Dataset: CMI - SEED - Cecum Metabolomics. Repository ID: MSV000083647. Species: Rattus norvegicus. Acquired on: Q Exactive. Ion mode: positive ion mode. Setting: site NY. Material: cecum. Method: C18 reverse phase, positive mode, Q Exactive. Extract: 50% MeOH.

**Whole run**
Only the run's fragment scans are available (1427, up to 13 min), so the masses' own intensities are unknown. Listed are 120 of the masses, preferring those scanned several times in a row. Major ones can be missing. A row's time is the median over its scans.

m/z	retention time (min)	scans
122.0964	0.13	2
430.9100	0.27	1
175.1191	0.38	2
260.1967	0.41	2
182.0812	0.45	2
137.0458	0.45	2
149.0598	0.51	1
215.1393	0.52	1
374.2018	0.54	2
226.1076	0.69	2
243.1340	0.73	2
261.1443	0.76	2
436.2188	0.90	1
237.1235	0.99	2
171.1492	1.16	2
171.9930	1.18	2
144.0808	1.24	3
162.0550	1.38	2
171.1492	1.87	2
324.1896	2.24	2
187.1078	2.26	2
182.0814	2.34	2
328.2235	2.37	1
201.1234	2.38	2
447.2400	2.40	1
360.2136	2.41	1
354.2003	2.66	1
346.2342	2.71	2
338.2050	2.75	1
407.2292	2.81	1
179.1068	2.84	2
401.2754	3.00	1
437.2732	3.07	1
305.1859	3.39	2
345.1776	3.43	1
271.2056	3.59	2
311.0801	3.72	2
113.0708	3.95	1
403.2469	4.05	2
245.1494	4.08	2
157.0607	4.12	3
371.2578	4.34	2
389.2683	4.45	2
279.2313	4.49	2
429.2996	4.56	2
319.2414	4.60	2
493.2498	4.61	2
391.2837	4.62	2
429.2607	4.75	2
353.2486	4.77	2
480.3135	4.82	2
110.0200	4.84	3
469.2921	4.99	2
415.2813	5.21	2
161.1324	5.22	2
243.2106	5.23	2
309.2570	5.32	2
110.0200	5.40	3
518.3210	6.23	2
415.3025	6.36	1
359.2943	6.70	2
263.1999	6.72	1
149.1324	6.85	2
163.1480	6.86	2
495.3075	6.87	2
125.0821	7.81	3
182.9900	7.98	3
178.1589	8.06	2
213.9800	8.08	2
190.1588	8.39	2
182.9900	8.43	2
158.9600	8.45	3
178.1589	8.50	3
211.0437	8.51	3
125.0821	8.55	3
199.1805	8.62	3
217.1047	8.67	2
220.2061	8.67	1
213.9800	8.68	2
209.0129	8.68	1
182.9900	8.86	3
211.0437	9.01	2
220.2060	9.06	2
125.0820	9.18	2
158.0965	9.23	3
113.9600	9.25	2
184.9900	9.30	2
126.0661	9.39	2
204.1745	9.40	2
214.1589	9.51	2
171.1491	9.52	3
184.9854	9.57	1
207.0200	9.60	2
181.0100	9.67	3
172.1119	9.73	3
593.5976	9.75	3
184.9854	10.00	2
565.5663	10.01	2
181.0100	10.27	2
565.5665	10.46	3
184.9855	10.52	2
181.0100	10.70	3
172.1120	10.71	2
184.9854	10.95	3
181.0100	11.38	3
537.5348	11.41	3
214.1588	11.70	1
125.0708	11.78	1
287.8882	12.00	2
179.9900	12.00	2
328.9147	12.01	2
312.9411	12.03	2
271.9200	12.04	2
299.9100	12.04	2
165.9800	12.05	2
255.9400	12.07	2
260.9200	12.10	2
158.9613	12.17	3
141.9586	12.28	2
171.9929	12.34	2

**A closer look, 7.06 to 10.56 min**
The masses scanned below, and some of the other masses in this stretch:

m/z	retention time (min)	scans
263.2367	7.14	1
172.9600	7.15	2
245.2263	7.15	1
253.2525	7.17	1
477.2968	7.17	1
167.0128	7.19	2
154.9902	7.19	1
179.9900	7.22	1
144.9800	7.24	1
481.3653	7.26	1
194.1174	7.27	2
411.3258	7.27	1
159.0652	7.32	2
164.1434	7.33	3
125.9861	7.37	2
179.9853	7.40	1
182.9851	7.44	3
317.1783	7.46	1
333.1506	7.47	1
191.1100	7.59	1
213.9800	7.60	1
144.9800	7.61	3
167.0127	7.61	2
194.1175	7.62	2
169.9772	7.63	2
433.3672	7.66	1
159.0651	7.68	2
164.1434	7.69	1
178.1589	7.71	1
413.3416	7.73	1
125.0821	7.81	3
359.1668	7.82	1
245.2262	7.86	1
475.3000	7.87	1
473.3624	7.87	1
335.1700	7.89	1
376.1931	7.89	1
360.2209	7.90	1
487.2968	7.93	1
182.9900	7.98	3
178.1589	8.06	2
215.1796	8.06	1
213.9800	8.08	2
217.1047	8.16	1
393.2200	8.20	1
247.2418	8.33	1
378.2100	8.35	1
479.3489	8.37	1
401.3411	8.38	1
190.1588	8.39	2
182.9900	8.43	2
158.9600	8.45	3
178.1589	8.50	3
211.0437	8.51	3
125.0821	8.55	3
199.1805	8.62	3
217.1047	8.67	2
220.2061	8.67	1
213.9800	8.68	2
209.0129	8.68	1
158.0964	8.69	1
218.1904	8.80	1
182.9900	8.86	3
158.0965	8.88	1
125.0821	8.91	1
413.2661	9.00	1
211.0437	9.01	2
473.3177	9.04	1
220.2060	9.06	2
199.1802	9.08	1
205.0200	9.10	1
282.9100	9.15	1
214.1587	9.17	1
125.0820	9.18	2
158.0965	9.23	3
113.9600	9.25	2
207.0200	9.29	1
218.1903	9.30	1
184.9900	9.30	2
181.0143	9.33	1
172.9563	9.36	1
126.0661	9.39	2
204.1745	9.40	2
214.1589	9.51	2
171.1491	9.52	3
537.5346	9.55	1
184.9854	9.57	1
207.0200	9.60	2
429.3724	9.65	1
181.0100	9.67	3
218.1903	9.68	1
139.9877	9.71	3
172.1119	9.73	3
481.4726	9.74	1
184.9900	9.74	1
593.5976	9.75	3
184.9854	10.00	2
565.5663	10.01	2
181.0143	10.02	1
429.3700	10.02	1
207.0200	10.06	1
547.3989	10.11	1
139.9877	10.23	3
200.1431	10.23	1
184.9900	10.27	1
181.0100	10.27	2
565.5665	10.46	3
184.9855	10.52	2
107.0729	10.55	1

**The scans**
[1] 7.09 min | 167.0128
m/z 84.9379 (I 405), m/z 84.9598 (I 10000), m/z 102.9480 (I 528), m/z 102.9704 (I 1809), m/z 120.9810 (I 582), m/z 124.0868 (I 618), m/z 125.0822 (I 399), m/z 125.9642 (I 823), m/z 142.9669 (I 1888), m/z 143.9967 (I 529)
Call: Reads as inorganic or metal-containing ion.

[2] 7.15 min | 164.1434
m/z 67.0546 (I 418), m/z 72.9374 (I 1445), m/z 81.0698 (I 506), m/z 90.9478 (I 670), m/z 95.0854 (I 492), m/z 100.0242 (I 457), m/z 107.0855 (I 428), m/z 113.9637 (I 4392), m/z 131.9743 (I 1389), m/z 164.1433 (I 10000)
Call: Reads as inorganic or metal-containing ion. A better scan would help confirm this.

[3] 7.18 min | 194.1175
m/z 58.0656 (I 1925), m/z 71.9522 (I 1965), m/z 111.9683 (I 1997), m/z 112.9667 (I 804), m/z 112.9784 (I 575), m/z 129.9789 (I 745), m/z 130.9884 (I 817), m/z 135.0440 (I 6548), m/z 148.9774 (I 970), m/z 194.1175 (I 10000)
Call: Likely formula C11H16NO2 ([M]+, ion C11H16NO2+).
Fragment ions:
- 58.0656: C3H8N+
- 135.0440: C8H7O2+
- 194.1175: precursor
Possible structures for C11H16NO2 [M]+ (probability):
- (4-carboxyphenyl)methyl-trimethylazanium, C[N+](C)(C)Cc1ccc(C(=O)O)cc1: 53%
- something else: 47%

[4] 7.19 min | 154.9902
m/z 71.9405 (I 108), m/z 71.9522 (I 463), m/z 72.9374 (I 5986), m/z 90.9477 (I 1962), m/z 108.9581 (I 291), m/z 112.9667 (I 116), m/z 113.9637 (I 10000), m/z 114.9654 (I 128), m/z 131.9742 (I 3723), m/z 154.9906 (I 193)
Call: Reads as inorganic or metal-containing ion.

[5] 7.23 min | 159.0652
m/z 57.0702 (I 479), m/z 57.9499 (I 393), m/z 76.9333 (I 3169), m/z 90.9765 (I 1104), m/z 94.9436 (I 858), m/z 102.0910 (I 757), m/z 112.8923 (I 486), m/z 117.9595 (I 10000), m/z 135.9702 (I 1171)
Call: Reads as inorganic or metal-containing ion.

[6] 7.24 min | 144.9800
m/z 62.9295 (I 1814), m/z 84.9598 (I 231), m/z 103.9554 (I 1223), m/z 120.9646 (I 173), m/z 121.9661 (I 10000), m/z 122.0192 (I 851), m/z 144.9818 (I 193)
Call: Reads as inorganic or metal-containing ion.

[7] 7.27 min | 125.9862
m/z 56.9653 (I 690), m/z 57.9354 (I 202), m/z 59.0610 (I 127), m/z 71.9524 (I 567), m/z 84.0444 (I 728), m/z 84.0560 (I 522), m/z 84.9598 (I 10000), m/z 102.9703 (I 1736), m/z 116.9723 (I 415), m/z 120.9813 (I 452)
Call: Likely calcium adduct ion: CaC3H4NO2+.

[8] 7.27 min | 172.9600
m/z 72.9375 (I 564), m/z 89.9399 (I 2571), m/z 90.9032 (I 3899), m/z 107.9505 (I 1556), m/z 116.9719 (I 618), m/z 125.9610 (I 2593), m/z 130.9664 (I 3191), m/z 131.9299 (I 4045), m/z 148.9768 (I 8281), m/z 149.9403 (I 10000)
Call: Reads as inorganic or metal-containing ion.

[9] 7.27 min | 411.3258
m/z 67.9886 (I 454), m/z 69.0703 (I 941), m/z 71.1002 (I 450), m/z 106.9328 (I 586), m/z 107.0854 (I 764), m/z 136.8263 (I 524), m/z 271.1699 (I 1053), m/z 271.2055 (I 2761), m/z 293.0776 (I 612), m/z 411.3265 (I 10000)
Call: Best ion formula, uncertain: C28H43O2+.
Fragment ions:
- 67.9886: C3O2+•
- 69.0703: C5H9+
- 107.0854: C8H11+
- 271.1699: C18H23O2+
- 271.2055: C19H27O+
- 411.3265: precursor
Possible structures for C28H42O2 [M+H]+ (probability):
- C=CC(C)CCC1=C(C)C2C(CC3C4CC=C5CC(O)CCC5(C)C4CCC32C)O1: 17%
- something else: 83%

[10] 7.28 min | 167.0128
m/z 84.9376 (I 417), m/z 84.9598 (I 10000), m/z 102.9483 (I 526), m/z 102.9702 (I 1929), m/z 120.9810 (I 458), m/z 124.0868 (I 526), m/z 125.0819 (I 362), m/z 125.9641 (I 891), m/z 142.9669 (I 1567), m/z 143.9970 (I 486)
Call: Reads as inorganic or metal-containing ion.

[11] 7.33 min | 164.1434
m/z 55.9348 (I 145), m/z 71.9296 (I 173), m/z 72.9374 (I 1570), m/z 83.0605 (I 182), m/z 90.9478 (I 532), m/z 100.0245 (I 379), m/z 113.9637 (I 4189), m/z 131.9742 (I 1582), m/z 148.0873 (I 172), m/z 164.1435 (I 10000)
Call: Reads as inorganic or metal-containing ion.

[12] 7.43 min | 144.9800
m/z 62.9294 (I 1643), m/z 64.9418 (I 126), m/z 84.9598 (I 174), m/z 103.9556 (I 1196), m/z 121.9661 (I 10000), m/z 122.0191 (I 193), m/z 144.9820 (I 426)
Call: Reads as inorganic or metal-containing ion. A better scan would help confirm this.

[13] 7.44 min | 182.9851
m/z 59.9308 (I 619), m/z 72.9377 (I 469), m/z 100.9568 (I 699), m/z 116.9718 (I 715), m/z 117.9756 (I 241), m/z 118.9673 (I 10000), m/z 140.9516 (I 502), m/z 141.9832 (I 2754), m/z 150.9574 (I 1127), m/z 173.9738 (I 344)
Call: Reads as inorganic or metal-containing ion.

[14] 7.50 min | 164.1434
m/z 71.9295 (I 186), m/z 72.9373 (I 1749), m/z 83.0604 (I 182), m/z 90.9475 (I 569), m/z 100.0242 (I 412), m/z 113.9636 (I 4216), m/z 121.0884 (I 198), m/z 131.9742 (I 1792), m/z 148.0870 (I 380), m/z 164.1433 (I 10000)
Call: Reads as inorganic or metal-containing ion.

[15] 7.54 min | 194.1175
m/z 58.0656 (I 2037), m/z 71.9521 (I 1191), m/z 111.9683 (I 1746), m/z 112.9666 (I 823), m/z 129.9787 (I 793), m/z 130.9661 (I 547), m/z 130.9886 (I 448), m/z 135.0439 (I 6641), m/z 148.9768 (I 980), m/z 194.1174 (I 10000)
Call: Likely formula C11H16NO2 ([M]+, ion C11H16NO2+).
Fragment ions:
- 58.0656: C3H8N+
- 135.0439: C8H7O2+
- 194.1174: precursor
Possible structures for C11H16NO2 [M]+ (probability):
- (4-carboxyphenyl)methyl-trimethylazanium, C[N+](C)(C)Cc1ccc(C(=O)O)cc1: 53%
- something else: 47%

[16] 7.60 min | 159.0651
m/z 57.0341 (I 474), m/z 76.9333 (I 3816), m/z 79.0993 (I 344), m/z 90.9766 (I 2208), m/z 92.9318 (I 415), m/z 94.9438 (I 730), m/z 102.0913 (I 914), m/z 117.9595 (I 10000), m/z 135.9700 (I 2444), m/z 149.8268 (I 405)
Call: Reads as inorganic or metal-containing ion.

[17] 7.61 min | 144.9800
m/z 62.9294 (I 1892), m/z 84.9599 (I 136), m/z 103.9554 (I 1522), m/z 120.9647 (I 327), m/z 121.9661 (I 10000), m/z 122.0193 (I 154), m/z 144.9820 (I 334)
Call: Reads as inorganic or metal-containing ion.

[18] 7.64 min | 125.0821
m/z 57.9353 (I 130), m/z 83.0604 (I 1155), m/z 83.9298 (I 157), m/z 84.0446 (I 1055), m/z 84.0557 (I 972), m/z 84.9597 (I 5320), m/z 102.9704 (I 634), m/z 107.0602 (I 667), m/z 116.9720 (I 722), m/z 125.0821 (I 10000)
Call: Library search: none. Formula: undetermined. Low-mass fragments fit 84.0557 C3H6N3+, 84.0446 C4H6NO+, 83.0604 C4H7N2+.

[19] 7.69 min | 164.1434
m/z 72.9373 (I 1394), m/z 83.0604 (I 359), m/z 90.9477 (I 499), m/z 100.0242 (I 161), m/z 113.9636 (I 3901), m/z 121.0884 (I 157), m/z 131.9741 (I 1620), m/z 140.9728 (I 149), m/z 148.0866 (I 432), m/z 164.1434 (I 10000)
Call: Reads as inorganic or metal-containing ion.

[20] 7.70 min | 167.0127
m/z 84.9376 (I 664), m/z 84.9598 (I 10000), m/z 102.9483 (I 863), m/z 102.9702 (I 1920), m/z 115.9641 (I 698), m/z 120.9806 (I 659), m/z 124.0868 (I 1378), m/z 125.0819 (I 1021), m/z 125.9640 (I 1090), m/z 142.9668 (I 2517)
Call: Reads as inorganic or metal-containing ion.

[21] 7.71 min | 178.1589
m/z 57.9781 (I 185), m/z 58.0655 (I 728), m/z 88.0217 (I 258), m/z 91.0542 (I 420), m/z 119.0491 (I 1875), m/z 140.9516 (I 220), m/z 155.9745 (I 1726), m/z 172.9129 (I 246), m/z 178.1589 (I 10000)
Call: Best ion formula, uncertain: C12H20N+.

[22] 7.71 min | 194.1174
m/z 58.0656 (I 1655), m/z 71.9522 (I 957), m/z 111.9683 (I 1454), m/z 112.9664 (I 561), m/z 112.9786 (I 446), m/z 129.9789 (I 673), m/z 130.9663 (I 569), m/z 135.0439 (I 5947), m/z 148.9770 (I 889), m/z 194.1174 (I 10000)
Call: Likely formula C11H16NO2 ([M]+, ion C11H16NO2+).
Fragment ions:
- 58.0656: C3H8N+
- 135.0439: C8H7O2+
- 194.1174: precursor
Possible structures for C11H16NO2 [M]+ (probability):
- (4-carboxyphenyl)methyl-trimethylazanium, C[N+](C)(C)Cc1ccc(C(=O)O)cc1: 53%
- something else: 47%

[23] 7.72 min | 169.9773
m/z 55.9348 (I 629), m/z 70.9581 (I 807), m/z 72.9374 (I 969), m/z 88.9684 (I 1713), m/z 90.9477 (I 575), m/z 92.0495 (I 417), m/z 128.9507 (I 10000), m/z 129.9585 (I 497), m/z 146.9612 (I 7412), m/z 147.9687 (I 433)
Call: Reads as inorganic or metal-containing ion.

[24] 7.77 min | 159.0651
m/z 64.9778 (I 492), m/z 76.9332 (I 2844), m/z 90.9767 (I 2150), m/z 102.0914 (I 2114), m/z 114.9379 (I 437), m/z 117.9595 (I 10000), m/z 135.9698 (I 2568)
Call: Reads as inorganic or metal-containing ion.

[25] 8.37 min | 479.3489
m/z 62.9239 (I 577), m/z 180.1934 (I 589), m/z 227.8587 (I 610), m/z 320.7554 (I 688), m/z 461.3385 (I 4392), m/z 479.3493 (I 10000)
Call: Best ion formula, uncertain: C30H48NaO3+.
Fragment ions:
- 461.3385: C30H46NaO2+
- 479.3493: precursor

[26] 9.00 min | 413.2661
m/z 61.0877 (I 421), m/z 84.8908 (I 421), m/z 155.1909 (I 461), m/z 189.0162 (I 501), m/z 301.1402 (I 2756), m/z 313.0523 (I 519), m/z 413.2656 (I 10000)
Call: Tentatively Dioctyl Phthalate, CCCCCCCCOC(=O)c1ccccc1C(=O)OCCCCCCCC or a related isomer (C24H38O4, [M+Na]+).
Fragment ions:
- 189.0162: C8H6NaO4+
- 301.1402: C16H22NaO4+
- 413.2656: precursor

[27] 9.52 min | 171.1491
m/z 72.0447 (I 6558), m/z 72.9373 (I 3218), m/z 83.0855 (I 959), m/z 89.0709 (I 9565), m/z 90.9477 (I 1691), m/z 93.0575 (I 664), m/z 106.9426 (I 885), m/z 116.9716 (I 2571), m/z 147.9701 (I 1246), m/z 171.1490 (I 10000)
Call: Tentatively 3-Cyclohexyl-1,1-dimethylurea, CN(C)C(=O)NC1CCCCC1 (C9H18N2O, [M+H]+).
Fragment ions:
- 72.0447: C3H6NO+
- 83.0855: C6H11+
- 89.0709: C3H9N2O+
- 171.1490: precursor
Possible structures for C9H18N2O [M+H]+ (probability):
- 3-Cyclohexyl-1,1-dimethylurea, CN(C)C(=O)NC1CCCCC1: 58%
- something else: 42%

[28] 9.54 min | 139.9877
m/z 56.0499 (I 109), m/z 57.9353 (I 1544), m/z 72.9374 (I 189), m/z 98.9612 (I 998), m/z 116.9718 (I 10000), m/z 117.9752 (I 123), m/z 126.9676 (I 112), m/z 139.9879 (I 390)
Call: Reads as inorganic or metal-containing ion.

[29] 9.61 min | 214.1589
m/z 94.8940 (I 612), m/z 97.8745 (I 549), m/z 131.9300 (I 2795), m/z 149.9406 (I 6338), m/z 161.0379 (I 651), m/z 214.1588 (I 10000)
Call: Reads as inorganic or metal-containing ion. A better scan would help confirm this.

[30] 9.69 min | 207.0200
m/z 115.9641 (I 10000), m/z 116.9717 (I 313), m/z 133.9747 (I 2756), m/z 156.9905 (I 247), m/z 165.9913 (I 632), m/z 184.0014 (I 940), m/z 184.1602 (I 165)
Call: Reads as inorganic or metal-containing ion. A better scan would help confirm this.

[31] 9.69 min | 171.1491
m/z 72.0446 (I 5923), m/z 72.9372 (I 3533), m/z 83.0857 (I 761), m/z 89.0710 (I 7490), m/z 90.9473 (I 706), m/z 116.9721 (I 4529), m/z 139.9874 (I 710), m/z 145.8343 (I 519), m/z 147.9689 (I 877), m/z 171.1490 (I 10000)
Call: Tentatively 3-Cyclohexyl-1,1-dimethylurea, CN(C)C(=O)NC1CCCCC1 (C9H18N2O, [M+H]+).
Fragment ions:
- 72.0446: C3H6NO+
- 83.0857: C6H11+
- 89.0710: C3H9N2O+
- 171.1490: precursor
Possible structures for C9H18N2O [M+H]+ (probability):
- 3-Cyclohexyl-1,1-dimethylurea, CN(C)C(=O)NC1CCCCC1: 58%
- something else: 42%

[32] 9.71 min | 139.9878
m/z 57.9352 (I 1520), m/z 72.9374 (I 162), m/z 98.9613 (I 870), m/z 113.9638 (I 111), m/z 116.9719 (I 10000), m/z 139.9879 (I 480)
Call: Reads as inorganic or metal-containing ion.

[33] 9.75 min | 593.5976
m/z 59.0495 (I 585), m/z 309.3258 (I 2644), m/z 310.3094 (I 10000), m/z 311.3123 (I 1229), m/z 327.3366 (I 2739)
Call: Likely CCCCCCCCCCCCCCCCCC(=O)NCCNC(=O)CCCCCCCCCCCCCCCCC or a close isomer (C38H76N2O2, [M+H]+).
Fragment ions:
- 59.0495: C3H7O+
- 309.3258: C20H41N2+
- 310.3094: C20H40NO+
- 327.3366: C20H43N2O+

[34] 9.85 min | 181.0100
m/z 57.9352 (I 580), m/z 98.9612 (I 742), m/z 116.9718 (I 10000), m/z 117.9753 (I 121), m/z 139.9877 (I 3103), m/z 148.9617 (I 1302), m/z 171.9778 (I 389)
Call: Reads as inorganic or metal-containing ion.

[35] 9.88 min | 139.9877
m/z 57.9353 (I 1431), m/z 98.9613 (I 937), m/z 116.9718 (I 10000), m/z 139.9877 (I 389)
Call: Reads as inorganic or metal-containing ion.

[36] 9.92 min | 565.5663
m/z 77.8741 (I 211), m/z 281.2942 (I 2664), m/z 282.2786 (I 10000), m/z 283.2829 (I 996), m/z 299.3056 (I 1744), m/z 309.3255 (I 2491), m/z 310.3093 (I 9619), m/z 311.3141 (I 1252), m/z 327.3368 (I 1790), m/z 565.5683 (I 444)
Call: Likely N-[2-(hexadecanoylamino)ethyl]octadecanamide, CCCCCCCCCCCCCCCCCC(=O)NCCNC(=O)CCCCCCCCCCCCCCC or a close isomer (C36H72N2O2, [M+H]+).
Fragment ions:
- 281.2942: C18H37N2+
- 282.2786: C18H36NO+
- 299.3056: C18H39N2O+
- 309.3255: C20H41N2+
- 310.3093: C20H40NO+
- 327.3368: C20H43N2O+
- 565.5683: precursor

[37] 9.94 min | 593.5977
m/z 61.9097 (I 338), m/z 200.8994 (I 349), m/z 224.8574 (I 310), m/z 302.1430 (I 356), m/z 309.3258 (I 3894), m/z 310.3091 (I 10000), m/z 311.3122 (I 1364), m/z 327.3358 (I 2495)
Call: Likely CCCCCCCCCCCCCCCCCC(=O)NCCNC(=O)CCCCCCCCCCCCCCCCC or a close isomer (C38H76N2O2, [M+H]+).
Fragment ions:
- 309.3258: C20H41N2+
- 310.3091: C20H40NO+
- 327.3358: C20H43N2O+

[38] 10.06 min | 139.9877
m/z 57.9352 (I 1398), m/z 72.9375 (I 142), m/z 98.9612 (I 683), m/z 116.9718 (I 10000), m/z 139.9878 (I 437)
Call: Reads as inorganic or metal-containing ion.

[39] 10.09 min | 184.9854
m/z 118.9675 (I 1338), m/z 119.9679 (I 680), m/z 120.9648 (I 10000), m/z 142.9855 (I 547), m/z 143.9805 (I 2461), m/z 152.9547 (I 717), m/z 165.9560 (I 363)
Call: Reads as inorganic or metal-containing ion.

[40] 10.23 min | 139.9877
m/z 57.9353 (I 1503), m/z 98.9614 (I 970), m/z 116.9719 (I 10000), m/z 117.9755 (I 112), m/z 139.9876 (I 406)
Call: Reads as inorganic or metal-containing ion.

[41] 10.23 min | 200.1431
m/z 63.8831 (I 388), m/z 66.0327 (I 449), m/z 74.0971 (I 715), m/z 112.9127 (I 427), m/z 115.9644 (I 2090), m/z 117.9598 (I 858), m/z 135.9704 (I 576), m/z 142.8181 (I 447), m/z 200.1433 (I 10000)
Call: Reads as inorganic or metal-containing ion.

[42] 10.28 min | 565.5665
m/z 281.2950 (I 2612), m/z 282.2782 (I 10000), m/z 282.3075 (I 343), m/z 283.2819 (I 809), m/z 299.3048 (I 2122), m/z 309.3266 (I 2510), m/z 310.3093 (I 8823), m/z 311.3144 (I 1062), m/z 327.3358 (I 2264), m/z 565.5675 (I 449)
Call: Likely N-[2-(hexadecanoylamino)ethyl]octadecanamide, CCCCCCCCCCCCCCCCCC(=O)NCCNC(=O)CCCCCCCCCCCCCCC or a close isomer (C36H72N2O2, [M+H]+).
Fragment ions:
- 281.2950: C18H37N2+
- 282.2782: C18H36NO+
- 299.3048: C18H39N2O+
- 309.3266: C20H41N2+
- 310.3093: C20H40NO+
- 327.3358: C20H43N2O+
- 565.5675: precursor

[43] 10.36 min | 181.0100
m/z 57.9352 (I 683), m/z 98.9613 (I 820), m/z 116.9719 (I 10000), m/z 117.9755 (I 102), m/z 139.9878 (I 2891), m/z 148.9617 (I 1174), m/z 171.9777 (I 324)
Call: Reads as inorganic or metal-containing ion.

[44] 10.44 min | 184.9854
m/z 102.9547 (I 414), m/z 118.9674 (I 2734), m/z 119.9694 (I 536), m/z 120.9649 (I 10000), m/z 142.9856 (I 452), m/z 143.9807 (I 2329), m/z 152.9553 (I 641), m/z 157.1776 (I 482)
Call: Reads as inorganic or metal-containing ion.

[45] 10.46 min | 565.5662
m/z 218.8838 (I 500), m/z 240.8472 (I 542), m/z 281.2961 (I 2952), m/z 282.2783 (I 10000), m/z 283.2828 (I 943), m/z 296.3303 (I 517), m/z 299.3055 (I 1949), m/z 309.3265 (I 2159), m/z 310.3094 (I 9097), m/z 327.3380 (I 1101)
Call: Likely N-[2-(hexadecanoylamino)ethyl]octadecanamide, CCCCCCCCCCCCCCCCCC(=O)NCCNC(=O)CCCCCCCCCCCCCCC or a close isomer (C36H72N2O2, [M+H]+).
Fragment ions:
- 281.2961: C18H37N2+
- 282.2783: C18H36NO+
- 296.3303: C20H42N+
- 299.3055: C18H39N2O+
- 309.3265: C20H41N2+
- 310.3094: C20H40NO+
- 327.3380: C20H43N2O+

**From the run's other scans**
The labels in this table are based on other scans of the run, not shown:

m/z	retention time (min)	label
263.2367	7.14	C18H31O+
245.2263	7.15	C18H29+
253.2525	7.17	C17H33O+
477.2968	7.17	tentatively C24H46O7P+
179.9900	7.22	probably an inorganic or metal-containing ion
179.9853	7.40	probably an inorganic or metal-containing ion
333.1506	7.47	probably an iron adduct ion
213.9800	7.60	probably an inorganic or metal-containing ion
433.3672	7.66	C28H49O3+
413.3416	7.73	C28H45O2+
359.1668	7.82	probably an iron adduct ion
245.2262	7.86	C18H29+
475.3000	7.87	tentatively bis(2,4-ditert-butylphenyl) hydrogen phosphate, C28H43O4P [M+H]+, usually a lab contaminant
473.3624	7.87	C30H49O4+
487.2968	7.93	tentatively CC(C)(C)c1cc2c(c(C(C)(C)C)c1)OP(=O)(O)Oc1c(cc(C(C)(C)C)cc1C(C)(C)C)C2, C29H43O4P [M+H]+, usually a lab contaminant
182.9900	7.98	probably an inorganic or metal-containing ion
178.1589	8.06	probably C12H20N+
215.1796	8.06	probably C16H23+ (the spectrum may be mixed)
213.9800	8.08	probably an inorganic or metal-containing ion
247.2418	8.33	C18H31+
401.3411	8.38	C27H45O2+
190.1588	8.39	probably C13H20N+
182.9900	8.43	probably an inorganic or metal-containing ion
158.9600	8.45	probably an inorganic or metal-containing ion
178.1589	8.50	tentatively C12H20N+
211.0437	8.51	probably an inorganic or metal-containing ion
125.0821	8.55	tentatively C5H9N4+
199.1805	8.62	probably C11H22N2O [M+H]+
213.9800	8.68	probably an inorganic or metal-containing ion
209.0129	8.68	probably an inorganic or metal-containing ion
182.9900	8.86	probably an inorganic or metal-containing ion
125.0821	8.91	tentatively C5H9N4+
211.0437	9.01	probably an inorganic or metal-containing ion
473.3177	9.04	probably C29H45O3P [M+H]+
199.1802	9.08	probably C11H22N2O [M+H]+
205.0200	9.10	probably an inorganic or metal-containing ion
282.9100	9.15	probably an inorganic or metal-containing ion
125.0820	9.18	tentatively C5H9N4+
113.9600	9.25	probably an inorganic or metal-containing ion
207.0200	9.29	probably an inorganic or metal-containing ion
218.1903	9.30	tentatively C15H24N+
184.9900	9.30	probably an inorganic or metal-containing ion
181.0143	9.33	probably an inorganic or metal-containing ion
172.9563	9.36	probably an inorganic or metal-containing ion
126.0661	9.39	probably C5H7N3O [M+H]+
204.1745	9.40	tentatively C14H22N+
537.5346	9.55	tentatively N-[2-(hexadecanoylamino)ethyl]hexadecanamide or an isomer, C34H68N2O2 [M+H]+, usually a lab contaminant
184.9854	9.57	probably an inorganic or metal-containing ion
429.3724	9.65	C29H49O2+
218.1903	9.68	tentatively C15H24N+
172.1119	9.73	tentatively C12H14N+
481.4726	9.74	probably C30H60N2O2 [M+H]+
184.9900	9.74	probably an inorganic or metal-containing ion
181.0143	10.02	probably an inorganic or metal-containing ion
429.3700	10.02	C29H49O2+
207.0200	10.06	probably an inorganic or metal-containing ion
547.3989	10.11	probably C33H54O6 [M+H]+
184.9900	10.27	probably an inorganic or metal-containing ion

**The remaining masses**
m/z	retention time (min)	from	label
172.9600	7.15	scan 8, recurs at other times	probably an inorganic or metal-containing ion (perhaps background, or a peak's tail)
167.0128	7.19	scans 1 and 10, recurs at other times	probably an inorganic or metal-containing ion (perhaps background, or a peak's tail)
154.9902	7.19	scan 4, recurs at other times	probably an inorganic or metal-containing ion (perhaps background, or a peak's tail)
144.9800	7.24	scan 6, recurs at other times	probably an inorganic or metal-containing ion (perhaps background, or a peak's tail)
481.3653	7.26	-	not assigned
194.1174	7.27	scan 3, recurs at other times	probably C11H16NO2 [M]+ (perhaps background, or a peak's tail)
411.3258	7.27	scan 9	tentatively C28H43O2+
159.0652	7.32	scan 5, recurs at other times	probably an inorganic or metal-containing ion (perhaps background, or a peak's tail)
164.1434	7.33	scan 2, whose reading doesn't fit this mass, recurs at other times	not assigned (perhaps background, or a peak's tail)
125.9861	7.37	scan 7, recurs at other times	probably a calcium adduct ion (perhaps background, or a peak's tail)
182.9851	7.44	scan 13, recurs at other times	probably an inorganic or metal-containing ion (perhaps background, or a peak's tail)
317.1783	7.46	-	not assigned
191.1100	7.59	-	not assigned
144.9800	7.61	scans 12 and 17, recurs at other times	probably an inorganic or metal-containing ion (perhaps background, or a peak's tail)
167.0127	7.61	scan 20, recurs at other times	probably an inorganic or metal-containing ion (perhaps background, or a peak's tail)
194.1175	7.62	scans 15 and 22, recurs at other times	probably C11H16NO2 [M]+ (perhaps background, or a peak's tail)
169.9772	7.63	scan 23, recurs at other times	probably an inorganic or metal-containing ion (perhaps background, or a peak's tail)
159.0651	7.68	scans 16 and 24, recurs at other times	probably an inorganic or metal-containing ion (perhaps background, or a peak's tail)
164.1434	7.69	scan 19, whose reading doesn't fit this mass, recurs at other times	not assigned (perhaps background, or a peak's tail)
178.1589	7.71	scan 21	tentatively C12H20N+
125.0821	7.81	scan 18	not assigned
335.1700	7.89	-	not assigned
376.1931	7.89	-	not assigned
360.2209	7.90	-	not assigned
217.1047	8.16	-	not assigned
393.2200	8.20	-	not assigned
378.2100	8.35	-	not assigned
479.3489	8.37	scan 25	tentatively C30H48NaO3+
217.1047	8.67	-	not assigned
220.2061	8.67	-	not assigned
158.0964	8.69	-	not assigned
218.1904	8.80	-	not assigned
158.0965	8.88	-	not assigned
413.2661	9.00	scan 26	tentatively Dioctyl Phthalate or an isomer, C24H38O4 [M+Na]+, usually a lab contaminant
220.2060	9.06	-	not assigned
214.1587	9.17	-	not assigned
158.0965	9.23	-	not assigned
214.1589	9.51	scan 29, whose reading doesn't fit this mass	not assigned
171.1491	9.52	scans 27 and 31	tentatively 3-Cyclohexyl-1,1-dimethylurea, C9H18N2O [M+H]+
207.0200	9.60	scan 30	probably an inorganic or metal-containing ion
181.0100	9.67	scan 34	probably an inorganic or metal-containing ion
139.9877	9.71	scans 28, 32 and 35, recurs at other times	probably an inorganic or metal-containing ion (perhaps background, or a peak's tail)
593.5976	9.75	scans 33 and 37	likely CCCCCCCCCCCCCCCCCC(=O)NCCNC(=O)CCCCCCCCCCCCCCCCC or an isomer, C38H76N2O2 [M+H]+, usually a lab contaminant
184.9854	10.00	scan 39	probably an inorganic or metal-containing ion
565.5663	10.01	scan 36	likely N-[2-(hexadecanoylamino)ethyl]octadecanamide or an isomer, C36H72N2O2 [M+H]+, usually a lab contaminant
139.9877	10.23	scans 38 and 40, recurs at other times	probably an inorganic or metal-containing ion (perhaps background, or a peak's tail)
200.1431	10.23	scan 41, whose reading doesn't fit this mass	not assigned
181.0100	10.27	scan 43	probably an inorganic or metal-containing ion
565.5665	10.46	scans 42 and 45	likely N-[2-(hexadecanoylamino)ethyl]octadecanamide or an isomer, C36H72N2O2 [M+H]+, usually a lab contaminant
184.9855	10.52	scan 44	probably an inorganic or metal-containing ion
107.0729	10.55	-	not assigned